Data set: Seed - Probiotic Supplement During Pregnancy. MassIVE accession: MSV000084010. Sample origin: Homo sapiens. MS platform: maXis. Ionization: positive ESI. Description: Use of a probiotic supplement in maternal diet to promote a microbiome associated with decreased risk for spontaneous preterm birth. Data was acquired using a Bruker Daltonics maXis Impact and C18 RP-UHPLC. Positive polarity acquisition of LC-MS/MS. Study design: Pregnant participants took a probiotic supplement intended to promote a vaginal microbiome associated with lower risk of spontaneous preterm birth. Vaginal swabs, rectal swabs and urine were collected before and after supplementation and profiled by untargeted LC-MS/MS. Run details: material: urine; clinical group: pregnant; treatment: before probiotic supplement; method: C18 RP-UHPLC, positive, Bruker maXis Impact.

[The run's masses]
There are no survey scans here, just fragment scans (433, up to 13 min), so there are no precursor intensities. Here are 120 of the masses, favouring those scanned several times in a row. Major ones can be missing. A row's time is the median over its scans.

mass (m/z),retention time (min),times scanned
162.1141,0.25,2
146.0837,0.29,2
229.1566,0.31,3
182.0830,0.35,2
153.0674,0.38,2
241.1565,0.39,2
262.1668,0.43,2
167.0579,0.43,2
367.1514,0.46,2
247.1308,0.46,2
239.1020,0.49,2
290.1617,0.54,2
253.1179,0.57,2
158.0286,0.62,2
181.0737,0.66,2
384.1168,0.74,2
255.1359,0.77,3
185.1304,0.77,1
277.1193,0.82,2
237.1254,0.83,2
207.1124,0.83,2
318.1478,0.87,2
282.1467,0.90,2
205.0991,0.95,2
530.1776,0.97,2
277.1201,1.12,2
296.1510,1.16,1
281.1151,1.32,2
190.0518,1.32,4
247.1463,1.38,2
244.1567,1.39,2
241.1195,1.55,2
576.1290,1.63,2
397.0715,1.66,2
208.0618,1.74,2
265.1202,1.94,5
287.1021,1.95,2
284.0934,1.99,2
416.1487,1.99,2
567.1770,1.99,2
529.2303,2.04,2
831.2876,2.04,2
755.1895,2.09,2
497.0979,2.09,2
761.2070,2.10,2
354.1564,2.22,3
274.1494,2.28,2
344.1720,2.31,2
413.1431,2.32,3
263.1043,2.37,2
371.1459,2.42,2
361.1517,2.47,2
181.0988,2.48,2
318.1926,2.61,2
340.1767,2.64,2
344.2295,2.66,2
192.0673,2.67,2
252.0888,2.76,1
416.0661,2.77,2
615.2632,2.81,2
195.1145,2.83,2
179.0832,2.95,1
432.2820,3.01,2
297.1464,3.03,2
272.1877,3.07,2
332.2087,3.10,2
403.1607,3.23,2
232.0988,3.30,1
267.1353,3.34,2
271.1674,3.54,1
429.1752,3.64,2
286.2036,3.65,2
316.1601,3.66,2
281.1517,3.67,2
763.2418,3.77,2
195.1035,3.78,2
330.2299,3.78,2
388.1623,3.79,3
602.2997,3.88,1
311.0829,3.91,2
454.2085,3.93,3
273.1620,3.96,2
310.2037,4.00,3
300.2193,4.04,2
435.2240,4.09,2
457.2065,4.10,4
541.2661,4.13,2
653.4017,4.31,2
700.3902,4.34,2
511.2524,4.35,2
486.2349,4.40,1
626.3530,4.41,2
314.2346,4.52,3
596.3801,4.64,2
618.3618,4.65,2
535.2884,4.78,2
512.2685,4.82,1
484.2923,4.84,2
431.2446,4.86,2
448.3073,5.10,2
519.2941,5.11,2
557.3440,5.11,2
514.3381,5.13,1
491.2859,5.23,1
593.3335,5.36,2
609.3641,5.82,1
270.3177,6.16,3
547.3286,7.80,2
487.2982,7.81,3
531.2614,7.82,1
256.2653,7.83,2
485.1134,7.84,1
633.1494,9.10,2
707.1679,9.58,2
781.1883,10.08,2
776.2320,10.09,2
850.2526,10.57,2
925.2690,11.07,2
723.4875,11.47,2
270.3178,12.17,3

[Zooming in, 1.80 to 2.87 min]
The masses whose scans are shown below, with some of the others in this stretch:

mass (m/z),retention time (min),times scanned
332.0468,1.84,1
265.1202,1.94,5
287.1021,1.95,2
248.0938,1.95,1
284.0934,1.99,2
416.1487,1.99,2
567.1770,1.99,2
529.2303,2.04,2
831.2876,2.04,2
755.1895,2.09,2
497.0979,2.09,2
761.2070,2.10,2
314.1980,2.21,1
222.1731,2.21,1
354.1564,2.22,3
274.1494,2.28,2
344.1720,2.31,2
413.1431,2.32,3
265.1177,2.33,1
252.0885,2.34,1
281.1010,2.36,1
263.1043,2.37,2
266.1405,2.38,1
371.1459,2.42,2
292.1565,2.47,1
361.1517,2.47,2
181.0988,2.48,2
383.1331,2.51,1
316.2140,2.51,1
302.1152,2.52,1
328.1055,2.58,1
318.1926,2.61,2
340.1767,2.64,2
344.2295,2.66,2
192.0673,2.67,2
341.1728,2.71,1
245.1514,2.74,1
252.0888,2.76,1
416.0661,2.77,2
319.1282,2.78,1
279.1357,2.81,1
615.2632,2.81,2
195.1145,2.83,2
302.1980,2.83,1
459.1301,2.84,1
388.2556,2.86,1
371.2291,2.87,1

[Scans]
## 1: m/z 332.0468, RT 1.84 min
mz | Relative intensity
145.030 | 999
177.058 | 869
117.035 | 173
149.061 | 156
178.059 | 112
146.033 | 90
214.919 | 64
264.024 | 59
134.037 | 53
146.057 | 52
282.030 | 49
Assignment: No confident formula. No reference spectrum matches.

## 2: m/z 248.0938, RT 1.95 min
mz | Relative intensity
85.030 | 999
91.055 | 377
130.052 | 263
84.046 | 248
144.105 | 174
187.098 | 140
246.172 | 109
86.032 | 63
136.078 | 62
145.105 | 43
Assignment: Ion C13H14NO4+, likely [M+H]+ of C13H13NO4; structure open. Confidence 0.74.
Fragment ions: m/z 84.046 C4H6NO+; m/z 85.030 C4H5O2+; m/z 91.055 C7H7+; m/z 130.052 C5H8NO3+

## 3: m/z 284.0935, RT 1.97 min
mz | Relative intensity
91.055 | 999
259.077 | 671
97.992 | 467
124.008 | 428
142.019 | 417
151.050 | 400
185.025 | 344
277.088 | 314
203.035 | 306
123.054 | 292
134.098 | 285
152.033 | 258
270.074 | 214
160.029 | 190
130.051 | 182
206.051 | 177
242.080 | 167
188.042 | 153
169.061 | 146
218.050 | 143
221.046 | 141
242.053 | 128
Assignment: Small ions: 134.098 C9H12N+, 130.051 C5H8NO3+, 91.055 C7H7+. Often a marker: 91.055 (benzyl or tropylium); isomers are possible. No confident formula. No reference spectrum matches.

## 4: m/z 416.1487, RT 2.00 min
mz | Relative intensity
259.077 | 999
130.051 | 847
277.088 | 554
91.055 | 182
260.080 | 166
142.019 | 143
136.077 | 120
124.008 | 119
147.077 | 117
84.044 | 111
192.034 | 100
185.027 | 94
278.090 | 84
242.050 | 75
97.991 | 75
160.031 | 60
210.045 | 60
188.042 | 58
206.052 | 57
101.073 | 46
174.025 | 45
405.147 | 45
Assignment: Small ions: 147.077 C5H11N2O3+, 130.051 C5H8NO3+. No confident formula. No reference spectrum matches.

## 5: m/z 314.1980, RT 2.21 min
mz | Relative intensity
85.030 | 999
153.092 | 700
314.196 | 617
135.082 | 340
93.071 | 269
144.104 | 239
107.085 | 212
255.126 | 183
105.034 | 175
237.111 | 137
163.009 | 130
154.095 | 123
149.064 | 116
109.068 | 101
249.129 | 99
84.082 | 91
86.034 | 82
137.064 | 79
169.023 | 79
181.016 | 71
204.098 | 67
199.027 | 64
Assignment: Lipid: CAR 9:2;O (C16H27NO5, [M+H]+).
Fragment ions: m/z 84.082 C5H10N+; m/z 85.030 C4H5O2+; m/z 93.071 C7H9+; m/z 105.034 C7H5O+; m/z 135.082 C9H11O+; m/z 144.104 C7H14NO2+; m/z 153.092 C9H13O2+; m/z 255.126 C13H19O5+; m/z 314.196 C16H28NO5+ (precursor)

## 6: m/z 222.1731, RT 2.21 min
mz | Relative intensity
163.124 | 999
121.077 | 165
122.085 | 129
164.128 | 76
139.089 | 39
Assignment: Ion C11H20N5+, likely [M+H]+ of C11H19N5; structure open. Confidence 0.99. Class: Diazines.
Fragment ions: m/z 121.077 C7H9N2+; m/z 122.085 C7H10N2+•; m/z 163.124 C10H15N2+

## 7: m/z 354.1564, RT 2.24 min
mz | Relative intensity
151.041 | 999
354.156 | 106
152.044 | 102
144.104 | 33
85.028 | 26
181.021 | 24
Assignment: Composition C17H24NO7+; not identified further. Confidence 0.98.
Fragment ions: m/z 151.041 C8H7O3+; m/z 354.156 C17H24NO7+ (precursor)

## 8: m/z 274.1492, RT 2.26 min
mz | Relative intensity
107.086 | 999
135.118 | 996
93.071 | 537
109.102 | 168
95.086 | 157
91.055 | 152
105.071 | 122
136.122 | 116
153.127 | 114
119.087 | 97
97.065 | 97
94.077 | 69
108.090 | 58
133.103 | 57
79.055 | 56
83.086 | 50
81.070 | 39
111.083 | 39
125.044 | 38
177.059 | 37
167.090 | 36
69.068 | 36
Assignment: Composition C13H24NO3S+; not identified further. Confidence 0.99.
Fragment ions: m/z 79.055 C6H7+; m/z 83.086 C6H11+; m/z 91.055 C7H7+; m/z 93.071 C7H9+; m/z 95.086 C7H11+; m/z 97.065 C6H9O+; m/z 105.071 C8H9+; m/z 107.086 C8H11+; m/z 109.102 C8H13+; m/z 119.087 C9H11+; m/z 133.103 C10H13+; m/z 135.118 C10H15+

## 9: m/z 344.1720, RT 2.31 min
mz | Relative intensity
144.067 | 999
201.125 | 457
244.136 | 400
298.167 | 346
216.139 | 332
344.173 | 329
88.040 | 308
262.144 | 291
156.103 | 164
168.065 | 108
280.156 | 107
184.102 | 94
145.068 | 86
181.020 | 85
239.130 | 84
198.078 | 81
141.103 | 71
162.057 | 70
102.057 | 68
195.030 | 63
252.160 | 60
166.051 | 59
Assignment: Ion C16H26NO7+, likely [M+H]+ of C16H25NO7; structure open. This scan alone may not settle the call. Confidence 0.85.
Fragment ions: m/z 88.040 C3H6NO2+; m/z 102.057 C4H8NO2+; m/z 144.067 C6H10NO3+; m/z 156.103 C8H14NO2+; m/z 162.057 C9H8NO2+; m/z 166.051 C8H8NO3+; m/z 198.078 C9H12NO4+; m/z 239.130 C13H19O4+; m/z 244.136 C15H18NO2+; m/z 252.160 C14H22NO3+; m/z 280.156 C15H22NO4+; m/z 298.167 C15H24NO5+; m/z 344.173 C16H26NO7+ (precursor)

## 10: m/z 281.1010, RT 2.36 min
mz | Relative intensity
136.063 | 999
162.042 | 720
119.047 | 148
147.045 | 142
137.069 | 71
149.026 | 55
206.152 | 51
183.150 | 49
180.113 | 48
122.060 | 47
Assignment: Tentatively 3-hydroxy-2-(7H-purin-6-ylcarbamoylamino)butanoic acid, CC(O)C(NC(=O)Nc1ncnc2nc[nH]c12)C(=O)O (C10H12N6O4, [M+H]+). Confidence 0.63.
Fragment ions: m/z 119.047 C3H7N2O3+; m/z 136.063 C5H6N5+; m/z 162.042 C6H4N5O+
Candidates for C10H12N6O4 [M+H]+, with the chance of each: 0.63 3-hydroxy-2-(7H-purin-6-ylcarbamoylamino)butanoic acid, CC(O)C(NC(=O)Nc1ncnc2nc[nH]c12)C(=O)O; 0.37 something else

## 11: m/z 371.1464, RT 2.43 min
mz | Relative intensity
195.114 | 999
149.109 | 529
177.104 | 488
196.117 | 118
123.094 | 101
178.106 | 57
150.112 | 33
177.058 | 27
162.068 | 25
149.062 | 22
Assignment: Tentative composition C16H23N2O8+. This scan alone may not settle the call. Confidence 0.79.
Fragment ions: m/z 123.094 C7H11N2+; m/z 149.109 C9H13N2+; m/z 177.104 C10H13N2O+; m/z 195.114 C10H15N2O2+

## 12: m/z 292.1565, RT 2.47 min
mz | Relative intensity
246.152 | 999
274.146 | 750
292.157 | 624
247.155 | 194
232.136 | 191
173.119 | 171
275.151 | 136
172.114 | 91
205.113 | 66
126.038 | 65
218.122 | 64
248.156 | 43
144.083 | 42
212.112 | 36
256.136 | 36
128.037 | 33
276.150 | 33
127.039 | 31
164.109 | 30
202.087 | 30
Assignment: Ion C16H22NO4+, likely [M+H]+ of C16H21NO4; structure open. Confidence 0.81.
Fragment ions: m/z 144.083 C10H10N+; m/z 172.114 C12H14N+; m/z 173.119 C9H17O3+; m/z 232.136 C14H18NO2+; m/z 246.152 C15H20NO2+; m/z 274.146 C16H20NO3+; m/z 292.157 C16H22NO4+ (precursor)
Candidates for C16H21NO4 [M+H]+, with the chance of each: 0.21 O=C1CC2CC3C(=O)C4(O)N5CCCC13C4(C2)C(O)CC5; 0.04 O=C1C=C2C(O)(CCCN3CCC4=CCC(O)CC423)CO1; 0.75 something else

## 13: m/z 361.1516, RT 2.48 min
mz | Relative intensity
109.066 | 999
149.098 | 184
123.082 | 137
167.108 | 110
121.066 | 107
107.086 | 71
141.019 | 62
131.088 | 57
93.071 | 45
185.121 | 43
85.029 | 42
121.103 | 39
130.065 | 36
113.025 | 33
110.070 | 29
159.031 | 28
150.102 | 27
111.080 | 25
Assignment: Ion C16H25O9+, likely [M+H]+ of C16H24O9; structure open. Confidence 0.95.
Fragment ions: m/z 85.029 C4H5O2+; m/z 93.071 C7H9+; m/z 107.086 C8H11+; m/z 109.066 C7H9O+; m/z 121.066 C8H9O+; m/z 123.082 C8H11O+; m/z 141.019 C6H5O4+; m/z 149.098 C10H13O+; m/z 167.108 C10H15O2+

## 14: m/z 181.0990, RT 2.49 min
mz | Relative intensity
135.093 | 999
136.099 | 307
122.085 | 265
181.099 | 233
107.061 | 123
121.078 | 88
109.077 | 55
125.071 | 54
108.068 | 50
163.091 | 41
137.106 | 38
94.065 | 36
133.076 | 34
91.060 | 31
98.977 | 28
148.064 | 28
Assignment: Composition C9H13N2O2+; not identified further. Confidence 0.99.
Fragment ions: m/z 107.061 C6H7N2+; m/z 109.077 C6H9N2+; m/z 121.078 C7H9N2+; m/z 122.085 C7H10N2+•; m/z 125.071 C6H9N2O+; m/z 135.093 C8H11N2+; m/z 181.099 C9H13N2O2+ (precursor)

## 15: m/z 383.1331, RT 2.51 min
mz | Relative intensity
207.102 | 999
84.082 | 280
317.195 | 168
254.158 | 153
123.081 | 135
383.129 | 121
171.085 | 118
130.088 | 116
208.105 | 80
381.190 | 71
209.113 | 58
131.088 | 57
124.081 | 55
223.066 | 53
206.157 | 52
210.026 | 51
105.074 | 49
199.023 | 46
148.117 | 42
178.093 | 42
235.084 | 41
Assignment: Elutes with scan 13, and the two masses fit one molecule, C16H24O9, as [M+H]+ there and [M+Na]+ here. Without that clue: Precursor loses C6H8O6 to 207.102. Small ions: 131.088 C10H11+, 84.082 C5H10N+. Often a marker: 84.082 (lysine or pipecolate immonium); isomers are possible. No confident formula. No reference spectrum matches.

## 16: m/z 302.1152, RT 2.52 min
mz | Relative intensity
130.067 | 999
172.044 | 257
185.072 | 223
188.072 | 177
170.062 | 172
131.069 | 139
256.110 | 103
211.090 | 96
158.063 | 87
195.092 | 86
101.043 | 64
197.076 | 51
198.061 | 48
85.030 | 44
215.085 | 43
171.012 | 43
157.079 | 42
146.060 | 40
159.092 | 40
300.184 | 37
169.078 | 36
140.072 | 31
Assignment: Ion C15H16N3O4+, likely [M+H]+ of C15H15N3O4; structure open. Confidence 0.82.
Fragment ions: m/z 85.030 C4H5O2+; m/z 130.067 C9H8N+; m/z 159.092 C10H11N2+; m/z 170.062 C11H8NO+; m/z 185.072 C11H9N2O+; m/z 188.072 C11H10NO2+; m/z 195.092 C13H11N2+; m/z 211.090 C13H11N2O+; m/z 256.110 C14H14N3O2+

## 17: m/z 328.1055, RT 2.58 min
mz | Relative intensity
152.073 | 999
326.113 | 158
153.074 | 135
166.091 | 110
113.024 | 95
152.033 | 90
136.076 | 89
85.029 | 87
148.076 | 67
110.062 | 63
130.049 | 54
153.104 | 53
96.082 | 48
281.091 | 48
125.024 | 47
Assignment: [M+H]+ of C14H17NO8; probably Acetaminophen glucuronide, CC(=O)Nc1ccc(OC2OC(C(=O)O)C(O)C(O)C2O)cc1 or a near isomer. Confidence 0.77.
Fragment ions: m/z 85.029 C4H5O2+; m/z 96.082 C6H10N+; m/z 110.062 C6H8NO+; m/z 113.024 C5H5O3+; m/z 125.024 C6H5O3+; m/z 148.076 C9H10NO+; m/z 152.073 C8H10NO2+

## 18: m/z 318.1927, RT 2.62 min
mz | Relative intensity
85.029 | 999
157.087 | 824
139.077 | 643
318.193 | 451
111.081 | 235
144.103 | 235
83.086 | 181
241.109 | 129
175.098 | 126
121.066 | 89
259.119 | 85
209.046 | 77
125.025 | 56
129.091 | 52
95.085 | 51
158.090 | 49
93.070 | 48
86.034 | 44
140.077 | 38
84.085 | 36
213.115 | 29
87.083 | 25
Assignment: acylcarnitine; CAR 8:1;O2; C15H27NO6; [M+H]+.
Fragment ions: m/z 83.086 C6H11+; m/z 85.029 C4H5O2+; m/z 93.070 C7H9+; m/z 111.081 C7H11O+; m/z 121.066 C8H9O+; m/z 125.025 C6H5O3+; m/z 139.077 C8H11O2+; m/z 144.103 C7H14NO2+; m/z 157.087 C8H13O3+; m/z 175.098 C8H15O4+; m/z 241.109 C12H17O5+; m/z 259.119 C12H19O6+; m/z 318.193 C15H28NO6+ (precursor)

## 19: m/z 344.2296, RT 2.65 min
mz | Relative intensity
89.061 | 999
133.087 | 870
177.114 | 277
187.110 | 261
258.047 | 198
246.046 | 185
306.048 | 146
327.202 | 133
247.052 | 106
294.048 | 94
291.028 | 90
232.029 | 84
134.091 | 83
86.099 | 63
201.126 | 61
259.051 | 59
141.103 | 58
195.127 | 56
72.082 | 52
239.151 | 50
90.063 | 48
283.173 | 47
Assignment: Tentatively heptaethylene glycol, OCCOCCOCCOCCOCCOCCOCCO (C14H30O8, [M+NH4]+). Confidence 0.56.
Fragment ions: m/z 89.061 C4H9O2+; m/z 133.087 C6H13O3+; m/z 177.114 C8H17O4+; m/z 239.151 C10H23O6+; m/z 327.202 C14H31O8+
Candidates for C14H30O8 [M+NH4]+, with the chance of each: 0.56 heptaethylene glycol, OCCOCCOCCOCCOCCOCCOCCO; 0.44 something else

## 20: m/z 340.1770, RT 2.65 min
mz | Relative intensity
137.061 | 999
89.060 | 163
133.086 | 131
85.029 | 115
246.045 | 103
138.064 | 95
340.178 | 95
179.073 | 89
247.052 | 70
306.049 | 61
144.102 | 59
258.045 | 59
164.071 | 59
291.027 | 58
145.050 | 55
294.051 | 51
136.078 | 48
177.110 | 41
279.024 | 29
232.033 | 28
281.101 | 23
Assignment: Elutes with scan 18, and together they fit one molecule, C15H27NO6, as [M+H]+ there and [M+Na]+ here. Tentatively the lipid CAR 8:1;O2 (C15H27NO6, [M+Na]+). This ion alone may not settle the call. Confidence 0.69.
Fragment ions: m/z 85.029 C4H5O2+; m/z 89.060 C4H9O2+; m/z 133.086 C6H13O3+; m/z 136.078 C8H10NO+; m/z 137.061 C8H9O2+; m/z 144.102 C7H14NO2+; m/z 145.050 C6H9O4+; m/z 164.071 C7H11NNaO2+; m/z 179.073 C10H11O3+; m/z 340.178 C15H27NNaO6+ (precursor)

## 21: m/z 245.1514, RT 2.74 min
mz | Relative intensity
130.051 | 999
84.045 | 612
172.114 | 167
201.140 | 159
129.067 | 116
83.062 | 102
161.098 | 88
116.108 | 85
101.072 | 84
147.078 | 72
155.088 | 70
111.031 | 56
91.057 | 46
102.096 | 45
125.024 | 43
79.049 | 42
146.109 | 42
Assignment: Likely hexanoylglutamine, CCCCCC(=O)NC(CCC(N)=O)C(=O)O (C11H20N2O4, [M+H]+). Confidence 0.75. Class: Carboxylic acids and derivatives.
Fragment ions: m/z 83.062 C4H7N2+; m/z 84.045 C4H6NO+; m/z 101.072 C4H9N2O+; m/z 116.108 C6H14NO+ (*NC(=O)CCCCC); m/z 125.024 C6H5O3+; m/z 129.067 C5H9N2O2+; m/z 130.051 C5H8NO3+ (*C(CCC(N)=O)C(=O)O); m/z 147.078 C5H11N2O3+ (*NC(CCC(N)=O)C(=O)O)
Candidates for C11H20N2O4 [M+H]+, with the chance of each: 0.75 hexanoylglutamine, CCCCCC(=O)NC(CCC(N)=O)C(=O)O; 0.25 something else

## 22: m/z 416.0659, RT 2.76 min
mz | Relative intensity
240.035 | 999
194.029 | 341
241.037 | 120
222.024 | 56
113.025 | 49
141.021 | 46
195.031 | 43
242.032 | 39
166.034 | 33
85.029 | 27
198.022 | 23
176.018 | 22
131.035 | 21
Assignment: Ion C16H18NO10S+, likely [M+H]+ of C16H17NO10S; structure open. Confidence 0.87.
Fragment ions: m/z 113.025 C5H5O3+; m/z 194.029 C9H8NO2S+; m/z 222.024 C10H8NO3S+; m/z 240.035 C10H10NO4S+

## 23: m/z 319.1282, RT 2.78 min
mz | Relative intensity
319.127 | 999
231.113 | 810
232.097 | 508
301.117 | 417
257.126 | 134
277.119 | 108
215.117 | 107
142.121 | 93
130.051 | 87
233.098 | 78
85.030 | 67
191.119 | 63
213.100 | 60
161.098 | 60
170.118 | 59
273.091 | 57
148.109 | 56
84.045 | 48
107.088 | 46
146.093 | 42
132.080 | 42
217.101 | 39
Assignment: Tentative composition C14H20N2NaO5+. This scan alone may not settle the call. Confidence 0.87.
Fragment ions: m/z 84.045 C4H6NO+; m/z 85.030 C4H5O2+; m/z 130.051 C5H8NO3+; m/z 132.080 C7H11NNa+; m/z 161.098 C11H13O+; m/z 191.119 C11H15N2O+; m/z 215.117 C11H16N2NaO+; m/z 231.113 C11H16N2NaO2+; m/z 232.097 C11H15NNaO3+; m/z 277.119 C12H18N2NaO4+; m/z 301.117 C14H18N2NaO4+; m/z 319.127 C14H20N2NaO5+ (precursor)

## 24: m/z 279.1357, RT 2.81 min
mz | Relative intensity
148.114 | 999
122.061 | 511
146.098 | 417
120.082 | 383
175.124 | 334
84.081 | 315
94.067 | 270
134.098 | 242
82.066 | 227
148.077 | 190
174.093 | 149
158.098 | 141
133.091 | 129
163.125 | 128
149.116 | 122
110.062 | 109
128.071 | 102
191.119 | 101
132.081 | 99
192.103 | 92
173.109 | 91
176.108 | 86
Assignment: Formula candidates: C14H19N2O4+ 0.56. The first would be C14H18N2O4 as [M+H]+. Assuming C14H19N2O4+: fragments: 192.103 C11H14NO2+, 191.119 C11H15N2O+, 176.108 C11H14NO+, 175.124 C11H15N2+, 174.093 C11H12NO+, 173.109 C11H13N2+, 163.125 C10H15N2+, 158.098 C11H12N+, 148.114 C10H14N+, 148.077 C9H10NO+, 146.098 C10H12N+, 134.098 C9H12N+, 132.081 C9H10N+, 128.071 C6H10NO2+, 122.061 C7H8NO+, 120.082 C8H10N+, 110.062 C6H8NO+, 94.067 C6H8N+, 84.081 C5H10N+, 82.066 C5H8N+. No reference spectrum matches.

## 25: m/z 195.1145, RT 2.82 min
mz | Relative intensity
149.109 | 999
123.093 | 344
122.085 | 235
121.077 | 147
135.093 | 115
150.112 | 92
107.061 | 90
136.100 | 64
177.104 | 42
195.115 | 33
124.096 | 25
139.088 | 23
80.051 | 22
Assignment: Ion C10H15N2O2+, likely [M+H]+ of C10H14N2O2; structure open. Confidence 0.96.
Fragment ions: m/z 107.061 C6H7N2+; m/z 121.077 C7H9N2+; m/z 122.085 C7H10N2+•; m/z 123.093 C7H11N2+; m/z 135.093 C8H11N2+; m/z 149.109 C9H13N2+; m/z 177.104 C10H13N2O+; m/z 195.115 C10H15N2O2+ (precursor)
Candidates for C10H14N2O2 [M+H]+, with the chance of each: 0.10 4-(5,6-dimethylpyrazin-2-yl)butanoic acid, Cc1ncc(CCCC(=O)O)nc1C; 0.07 Cc1cnc(C)c(CCCC(=O)O)n1 (in silico); 0.04 Cc1cnc(CCCC(=O)O)c(C)n1 (in silico); 0.79 something else

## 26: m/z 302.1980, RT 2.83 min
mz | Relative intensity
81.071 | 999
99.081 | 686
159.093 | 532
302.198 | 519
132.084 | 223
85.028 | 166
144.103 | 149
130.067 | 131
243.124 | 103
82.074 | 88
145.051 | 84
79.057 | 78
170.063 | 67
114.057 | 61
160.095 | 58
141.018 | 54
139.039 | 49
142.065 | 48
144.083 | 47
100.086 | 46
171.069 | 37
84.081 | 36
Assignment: Ion C15H28NO5+, likely [M+H]+ of C15H27NO5; structure open. This scan alone may not settle the call. Confidence 0.83.
Fragment ions: m/z 81.071 C6H9+; m/z 85.028 C4H5O2+; m/z 99.081 C6H11O+; m/z 114.057 C5H8NO2+; m/z 130.067 C9H8N+; m/z 139.039 C7H7O3+; m/z 142.065 C10H8N+; m/z 144.083 C10H10N+; m/z 144.103 C7H14NO2+; m/z 145.051 C6H9O4+; m/z 243.124 C12H19O5+; m/z 302.198 C15H28NO5+ (precursor)
Candidates for C15H27NO5 [M+H]+, with the chance of each: 0.10 CC1CCCC(CC(=O)OC(CC(=O)[O-])C[N+](C)(C)C)O1 (in silico); 0.90 something else

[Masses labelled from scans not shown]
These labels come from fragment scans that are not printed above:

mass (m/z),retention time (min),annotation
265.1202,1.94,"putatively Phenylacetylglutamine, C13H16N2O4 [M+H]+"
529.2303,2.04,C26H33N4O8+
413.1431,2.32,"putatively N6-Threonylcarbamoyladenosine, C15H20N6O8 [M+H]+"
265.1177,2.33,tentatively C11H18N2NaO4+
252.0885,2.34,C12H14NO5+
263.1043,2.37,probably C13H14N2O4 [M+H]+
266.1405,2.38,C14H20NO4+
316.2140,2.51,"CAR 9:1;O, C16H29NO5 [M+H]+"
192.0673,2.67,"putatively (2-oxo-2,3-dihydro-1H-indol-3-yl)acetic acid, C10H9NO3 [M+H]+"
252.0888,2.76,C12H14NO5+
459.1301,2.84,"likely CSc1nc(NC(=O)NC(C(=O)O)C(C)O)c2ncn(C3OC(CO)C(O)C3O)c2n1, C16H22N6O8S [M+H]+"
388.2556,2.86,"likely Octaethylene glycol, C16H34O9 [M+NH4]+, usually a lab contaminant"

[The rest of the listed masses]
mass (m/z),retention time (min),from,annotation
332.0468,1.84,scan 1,unassigned
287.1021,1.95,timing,probably [M+Na]+ of the molecule that gives 265.1202 (putatively Phenylacetylglutamine)
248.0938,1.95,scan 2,probably C13H13NO4 [M+H]+
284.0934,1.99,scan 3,unassigned
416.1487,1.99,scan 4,unassigned
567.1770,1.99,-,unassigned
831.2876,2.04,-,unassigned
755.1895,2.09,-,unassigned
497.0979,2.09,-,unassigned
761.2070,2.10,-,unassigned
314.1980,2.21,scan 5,"CAR 9:2;O, C16H27NO5 [M+H]+"
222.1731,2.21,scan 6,probably C11H19N5 [M+H]+
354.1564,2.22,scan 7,C17H24NO7+
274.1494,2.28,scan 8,C13H24NO3S+
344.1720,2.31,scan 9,probably C16H25NO7 [M+H]+
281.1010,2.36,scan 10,"tentatively 3-hydroxy-2-(7H-purin-6-ylcarbamoylamino)butanoic acid, C10H12N6O4 [M+H]+"
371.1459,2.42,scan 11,tentatively C16H23N2O8+
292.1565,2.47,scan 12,probably C16H21NO4 [M+H]+
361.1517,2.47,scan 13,probably C16H24O9 [M+H]+
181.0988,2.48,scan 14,C9H13N2O2+
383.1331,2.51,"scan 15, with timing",probably [M+Na]+ of the molecule that gives 361.1517 (C16H24O9)
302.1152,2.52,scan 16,probably C15H15N3O4 [M+H]+
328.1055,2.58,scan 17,"likely Acetaminophen glucuronide or an isomer, C14H17NO8 [M+H]+"
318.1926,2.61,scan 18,"CAR 8:1;O2, C15H27NO6 [M+H]+"
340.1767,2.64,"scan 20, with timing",probably [M+Na]+ of the molecule that gives 318.1926 (CAR 8:1;O2)
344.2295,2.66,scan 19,"tentatively heptaethylene glycol, C14H30O8 [M+NH4]+, usually a lab contaminant"
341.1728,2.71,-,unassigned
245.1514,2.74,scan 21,"likely hexanoylglutamine, C11H20N2O4 [M+H]+"
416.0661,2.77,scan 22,probably C16H17NO10S [M+H]+
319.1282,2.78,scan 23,tentatively C14H20N2NaO5+
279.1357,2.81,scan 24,unassigned
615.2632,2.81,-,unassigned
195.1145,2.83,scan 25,probably C10H14N2O2 [M+H]+
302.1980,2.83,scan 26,probably C15H27NO5 [M+H]+
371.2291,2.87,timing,"probably [M+H]+ of the molecule that gives 388.2556 (likely Octaethylene glycol), usually a lab contaminant"

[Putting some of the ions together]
- At 1.94 min, 2 masses probably come from one molecule, putatively Phenylacetylglutamine (C13H16N2O4): 265.1202 [M+H]+ and 287.1021 [M+Na]+.
- At 2.47 min, 2 masses probably come from one molecule, C16H24O9: 361.1517 [M+H]+ and 383.1331 [M+Na]+.
- At 2.61 min, 2 masses probably come from one molecule, CAR 8:1;O2 (C15H27NO6): 318.1926 [M+H]+ and 340.1767 [M+Na]+.
- At 2.86 min, 2 masses probably come from one molecule, likely Octaethylene glycol (C16H34O9), usually a lab contaminant: 388.2556 [M+NH4]+ and 371.2291 [M+H]+.